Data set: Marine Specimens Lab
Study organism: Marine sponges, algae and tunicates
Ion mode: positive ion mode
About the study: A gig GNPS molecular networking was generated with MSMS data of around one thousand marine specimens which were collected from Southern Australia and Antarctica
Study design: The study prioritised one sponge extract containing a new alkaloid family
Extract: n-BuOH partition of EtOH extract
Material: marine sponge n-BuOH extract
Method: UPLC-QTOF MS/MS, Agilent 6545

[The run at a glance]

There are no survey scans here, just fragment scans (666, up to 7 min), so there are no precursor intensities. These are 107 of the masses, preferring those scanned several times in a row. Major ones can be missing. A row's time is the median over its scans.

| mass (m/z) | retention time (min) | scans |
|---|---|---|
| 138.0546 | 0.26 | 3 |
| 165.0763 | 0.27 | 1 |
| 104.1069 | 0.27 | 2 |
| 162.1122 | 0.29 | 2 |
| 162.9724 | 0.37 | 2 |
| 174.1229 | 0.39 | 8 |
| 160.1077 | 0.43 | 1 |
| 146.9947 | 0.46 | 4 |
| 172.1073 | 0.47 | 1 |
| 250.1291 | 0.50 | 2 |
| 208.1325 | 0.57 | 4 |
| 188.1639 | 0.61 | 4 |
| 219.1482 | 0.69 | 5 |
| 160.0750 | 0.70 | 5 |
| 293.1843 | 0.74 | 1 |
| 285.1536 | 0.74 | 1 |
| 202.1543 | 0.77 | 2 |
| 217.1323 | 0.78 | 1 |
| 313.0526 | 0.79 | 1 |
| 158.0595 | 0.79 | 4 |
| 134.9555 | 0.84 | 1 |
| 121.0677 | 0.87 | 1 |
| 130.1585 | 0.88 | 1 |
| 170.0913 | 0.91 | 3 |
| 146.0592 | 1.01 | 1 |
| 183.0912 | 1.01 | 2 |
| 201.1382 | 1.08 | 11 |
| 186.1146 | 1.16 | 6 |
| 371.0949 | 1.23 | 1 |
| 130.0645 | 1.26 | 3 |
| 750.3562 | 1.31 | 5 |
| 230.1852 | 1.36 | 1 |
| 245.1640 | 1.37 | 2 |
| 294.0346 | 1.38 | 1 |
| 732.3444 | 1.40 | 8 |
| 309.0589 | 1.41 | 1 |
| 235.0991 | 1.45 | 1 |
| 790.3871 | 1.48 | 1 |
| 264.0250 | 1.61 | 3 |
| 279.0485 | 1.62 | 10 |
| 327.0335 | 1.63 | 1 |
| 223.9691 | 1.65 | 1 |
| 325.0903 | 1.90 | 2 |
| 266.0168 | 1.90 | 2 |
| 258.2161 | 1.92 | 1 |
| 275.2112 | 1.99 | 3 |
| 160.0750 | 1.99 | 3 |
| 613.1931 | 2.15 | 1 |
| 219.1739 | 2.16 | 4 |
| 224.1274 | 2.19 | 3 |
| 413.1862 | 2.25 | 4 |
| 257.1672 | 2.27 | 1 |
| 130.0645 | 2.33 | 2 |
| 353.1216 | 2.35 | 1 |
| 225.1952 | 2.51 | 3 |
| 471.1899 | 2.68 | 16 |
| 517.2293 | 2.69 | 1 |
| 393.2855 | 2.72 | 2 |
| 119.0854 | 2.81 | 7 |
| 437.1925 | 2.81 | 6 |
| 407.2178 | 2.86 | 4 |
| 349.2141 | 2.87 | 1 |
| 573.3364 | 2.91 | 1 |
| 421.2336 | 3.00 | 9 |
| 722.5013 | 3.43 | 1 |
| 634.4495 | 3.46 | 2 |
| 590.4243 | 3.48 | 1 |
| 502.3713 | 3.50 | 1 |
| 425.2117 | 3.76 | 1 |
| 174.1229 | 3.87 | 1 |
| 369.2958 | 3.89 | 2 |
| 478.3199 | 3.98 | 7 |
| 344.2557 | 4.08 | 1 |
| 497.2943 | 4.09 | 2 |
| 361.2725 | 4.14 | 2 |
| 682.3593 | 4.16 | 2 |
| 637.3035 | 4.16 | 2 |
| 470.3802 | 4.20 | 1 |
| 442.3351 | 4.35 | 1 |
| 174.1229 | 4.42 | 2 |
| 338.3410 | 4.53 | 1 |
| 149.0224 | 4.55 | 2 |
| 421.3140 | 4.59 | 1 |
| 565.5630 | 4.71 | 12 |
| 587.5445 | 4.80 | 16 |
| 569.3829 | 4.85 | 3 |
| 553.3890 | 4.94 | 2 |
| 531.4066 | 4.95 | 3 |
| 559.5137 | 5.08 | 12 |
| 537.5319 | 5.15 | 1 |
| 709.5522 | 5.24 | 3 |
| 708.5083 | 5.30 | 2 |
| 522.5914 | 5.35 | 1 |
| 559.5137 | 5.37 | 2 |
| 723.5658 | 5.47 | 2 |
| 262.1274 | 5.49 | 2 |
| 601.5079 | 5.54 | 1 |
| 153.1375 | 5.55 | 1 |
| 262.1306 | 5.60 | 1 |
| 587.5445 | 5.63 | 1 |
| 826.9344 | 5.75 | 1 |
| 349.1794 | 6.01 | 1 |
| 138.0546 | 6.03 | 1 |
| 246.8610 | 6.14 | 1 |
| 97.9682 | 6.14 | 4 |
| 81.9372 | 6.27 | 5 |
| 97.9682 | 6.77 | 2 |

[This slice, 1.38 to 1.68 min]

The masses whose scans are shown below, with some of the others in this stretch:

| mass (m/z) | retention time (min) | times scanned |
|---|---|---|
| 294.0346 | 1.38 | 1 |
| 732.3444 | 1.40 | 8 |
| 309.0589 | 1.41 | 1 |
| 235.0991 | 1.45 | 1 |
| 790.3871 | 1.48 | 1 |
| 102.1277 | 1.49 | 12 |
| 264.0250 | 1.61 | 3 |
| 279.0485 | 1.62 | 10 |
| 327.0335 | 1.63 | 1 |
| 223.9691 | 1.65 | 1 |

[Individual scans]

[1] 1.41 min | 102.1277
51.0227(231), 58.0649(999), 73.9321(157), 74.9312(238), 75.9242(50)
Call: C6H16N+; most likely C6H15N as [M+H]+. No structure assigned. Likely class: Organonitrogen compounds.
Structure candidates for C6H15N [M+H]+, most likely first:
  0.29 Triethylamine, CCN(CC)CC
  0.12 Dipropylamine, CCCNCCC
  0.12 1,3-Dimethylbutylamine, CC(C)CC(C)N
  0.10 N,N-dimethylbutylamine, CCCCN(C)C
  0.37 not listed
Peak assignments:
  58.0649: C3H8N+ (C3H8 lost)

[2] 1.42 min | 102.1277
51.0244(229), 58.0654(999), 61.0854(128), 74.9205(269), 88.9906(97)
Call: C6H16N+; most likely C6H15N as [M+H]+. No structure assigned. Likely class: Organonitrogen compounds.
Structure candidates for C6H15N [M+H]+, most likely first:
  0.25 Triethylamine, CCN(CC)CC
  0.11 Dipropylamine, CCCNCCC
  0.10 1,3-Dimethylbutylamine, CC(C)CC(C)N
  0.09 N,N-dimethylbutylamine, CCCCN(C)C
  0.45 not listed
Peak assignments:
  58.0654: C3H8N+ (C3H8 lost)

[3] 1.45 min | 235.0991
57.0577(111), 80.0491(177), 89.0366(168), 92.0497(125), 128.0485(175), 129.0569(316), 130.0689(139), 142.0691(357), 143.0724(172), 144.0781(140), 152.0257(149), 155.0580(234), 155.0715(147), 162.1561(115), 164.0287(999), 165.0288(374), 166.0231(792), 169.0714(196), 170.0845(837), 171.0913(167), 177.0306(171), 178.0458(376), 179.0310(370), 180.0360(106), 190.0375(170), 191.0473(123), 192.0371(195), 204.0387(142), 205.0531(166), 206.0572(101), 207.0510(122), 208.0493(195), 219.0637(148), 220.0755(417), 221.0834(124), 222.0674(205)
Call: By mass alone: 92.0497 C6H6N+.

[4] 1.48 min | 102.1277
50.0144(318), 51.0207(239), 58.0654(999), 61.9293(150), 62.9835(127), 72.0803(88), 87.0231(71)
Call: [M+H]+ of C6H15N, probably Triethylamine, CCN(CC)CC. Likely class: Organonitrogen compounds.
Structure candidates for C6H15N [M+H]+, most likely first:
  0.74 Triethylamine, CCN(CC)CC
  0.26 not listed
Peak assignments:
  58.0654: C3H8N+ (C3H8 lost)
  72.0803: C4H10N+ (C2H6 lost)

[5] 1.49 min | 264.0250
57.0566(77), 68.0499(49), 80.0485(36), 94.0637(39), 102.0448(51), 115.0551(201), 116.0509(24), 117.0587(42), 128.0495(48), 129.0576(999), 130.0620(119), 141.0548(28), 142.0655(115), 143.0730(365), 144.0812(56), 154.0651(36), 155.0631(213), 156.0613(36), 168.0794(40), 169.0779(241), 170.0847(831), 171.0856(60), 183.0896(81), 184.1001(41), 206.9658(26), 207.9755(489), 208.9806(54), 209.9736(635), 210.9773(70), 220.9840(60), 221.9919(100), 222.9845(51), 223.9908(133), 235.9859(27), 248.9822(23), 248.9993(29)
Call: Unassigned.

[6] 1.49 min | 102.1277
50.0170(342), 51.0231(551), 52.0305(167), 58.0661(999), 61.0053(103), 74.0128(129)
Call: [M+H]+ of C6H15N, probably Triethylamine, CCN(CC)CC.

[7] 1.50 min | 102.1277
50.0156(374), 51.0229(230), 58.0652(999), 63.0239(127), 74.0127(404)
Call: C6H16N+; most likely C6H15N as [M+H]+. No structure assigned.

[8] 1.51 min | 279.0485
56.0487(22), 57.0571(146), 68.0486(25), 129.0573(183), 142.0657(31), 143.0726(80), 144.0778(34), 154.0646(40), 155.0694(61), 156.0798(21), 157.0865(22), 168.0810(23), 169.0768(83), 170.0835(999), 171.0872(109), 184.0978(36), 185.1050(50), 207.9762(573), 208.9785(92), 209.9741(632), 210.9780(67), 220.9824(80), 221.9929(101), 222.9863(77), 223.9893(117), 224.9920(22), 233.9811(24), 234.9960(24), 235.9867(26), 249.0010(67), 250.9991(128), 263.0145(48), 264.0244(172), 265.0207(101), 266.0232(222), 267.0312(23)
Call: Ion formula probably C13H16BrN2+.

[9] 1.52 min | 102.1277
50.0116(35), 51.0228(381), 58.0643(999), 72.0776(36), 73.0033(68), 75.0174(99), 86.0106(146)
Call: [M+H]+ of C6H15N, probably Triethylamine, CCN(CC)CC. Likely class: Organonitrogen compounds.
Structure candidates for C6H15N [M+H]+, most likely first:
  0.75 Triethylamine, CCN(CC)CC
  0.25 not listed
Peak assignments:
  58.0643: C3H8N+ (C3H8 lost)

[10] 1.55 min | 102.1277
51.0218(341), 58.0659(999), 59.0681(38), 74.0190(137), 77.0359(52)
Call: C6H16N+; most likely C6H15N as [M+H]+. No structure assigned. Likely class: Organonitrogen compounds.
Structure candidates for C6H15N [M+H]+, most likely first:
  0.28 Triethylamine, CCN(CC)CC
  0.12 1,3-Dimethylbutylamine, CC(C)CC(C)N
  0.12 Dipropylamine, CCCNCCC
  0.48 not listed
Peak assignments:
  58.0659: C3H8N+ (C3H8 lost)

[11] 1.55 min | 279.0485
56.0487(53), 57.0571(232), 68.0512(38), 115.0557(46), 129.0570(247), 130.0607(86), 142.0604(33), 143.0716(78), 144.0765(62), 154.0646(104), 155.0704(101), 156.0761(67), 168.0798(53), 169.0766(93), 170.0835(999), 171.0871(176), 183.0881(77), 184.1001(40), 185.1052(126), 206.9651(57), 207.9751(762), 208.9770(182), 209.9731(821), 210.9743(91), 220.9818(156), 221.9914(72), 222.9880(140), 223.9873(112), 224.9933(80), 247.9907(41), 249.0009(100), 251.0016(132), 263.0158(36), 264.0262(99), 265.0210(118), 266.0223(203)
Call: Ion formula probably C13H16BrN2+.

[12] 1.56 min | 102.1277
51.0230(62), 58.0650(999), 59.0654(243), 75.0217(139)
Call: [M+H]+ of C6H15N, probably Triethylamine, CCN(CC)CC. Likely class: Organonitrogen compounds.
Structure candidates for C6H15N [M+H]+, most likely first:
  0.75 Triethylamine, CCN(CC)CC
  0.25 not listed
Peak assignments:
  58.0650: C3H8N+ (C3H8 lost)

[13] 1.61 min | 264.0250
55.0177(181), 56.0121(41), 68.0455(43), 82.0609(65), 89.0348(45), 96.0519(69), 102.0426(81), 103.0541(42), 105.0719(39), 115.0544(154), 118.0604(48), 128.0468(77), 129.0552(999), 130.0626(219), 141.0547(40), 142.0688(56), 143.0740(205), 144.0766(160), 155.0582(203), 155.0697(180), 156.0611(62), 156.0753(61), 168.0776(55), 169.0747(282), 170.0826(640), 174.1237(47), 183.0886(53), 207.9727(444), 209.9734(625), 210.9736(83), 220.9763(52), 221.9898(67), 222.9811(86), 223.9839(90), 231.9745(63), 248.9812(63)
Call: By mass alone: 55.0177 C3H3O+.

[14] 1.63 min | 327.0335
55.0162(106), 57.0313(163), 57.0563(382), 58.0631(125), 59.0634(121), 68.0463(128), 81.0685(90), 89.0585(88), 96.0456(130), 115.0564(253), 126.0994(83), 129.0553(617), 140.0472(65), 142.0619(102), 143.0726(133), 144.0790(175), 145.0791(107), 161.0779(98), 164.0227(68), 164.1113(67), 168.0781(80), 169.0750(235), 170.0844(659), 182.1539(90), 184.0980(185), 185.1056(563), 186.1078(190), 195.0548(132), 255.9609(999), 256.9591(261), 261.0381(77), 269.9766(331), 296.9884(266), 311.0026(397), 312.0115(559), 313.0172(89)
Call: By mass alone: 96.0456 C5H6NO+, 89.0585 C4H9O2+.

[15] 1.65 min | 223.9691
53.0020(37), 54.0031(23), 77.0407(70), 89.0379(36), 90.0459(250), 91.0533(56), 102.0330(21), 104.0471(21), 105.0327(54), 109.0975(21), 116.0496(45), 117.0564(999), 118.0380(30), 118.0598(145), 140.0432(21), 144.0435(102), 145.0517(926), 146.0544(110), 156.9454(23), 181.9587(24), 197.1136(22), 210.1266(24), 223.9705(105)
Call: C9H7BrNO+; most likely C9H6BrNO as [M+H]+. No structure assigned.
Peak assignments:
  91.0533: C7H7+
  105.0327: C7H5O+
  116.0496: C8H6N+
  144.0435: C9H6NO+ (HBr lost)
  223.9705: C9H7BrNO+ precursor

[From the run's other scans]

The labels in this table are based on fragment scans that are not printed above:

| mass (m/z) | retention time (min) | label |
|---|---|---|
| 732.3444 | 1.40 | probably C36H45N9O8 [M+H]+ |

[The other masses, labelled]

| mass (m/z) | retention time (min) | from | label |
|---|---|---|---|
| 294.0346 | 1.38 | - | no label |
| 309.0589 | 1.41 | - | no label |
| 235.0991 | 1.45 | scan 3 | no label |
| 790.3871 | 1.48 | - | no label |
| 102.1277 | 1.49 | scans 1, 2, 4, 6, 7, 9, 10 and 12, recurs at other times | likely Triethylamine, C6H15N [M+H]+, usually a lab contaminant (perhaps background, or a peak's tail) |
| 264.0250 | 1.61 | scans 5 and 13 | no label |
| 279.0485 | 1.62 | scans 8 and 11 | tentatively C13H16BrN2+ |
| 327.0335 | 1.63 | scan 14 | no label |
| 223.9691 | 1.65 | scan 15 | probably C9H6BrNO [M+H]+ |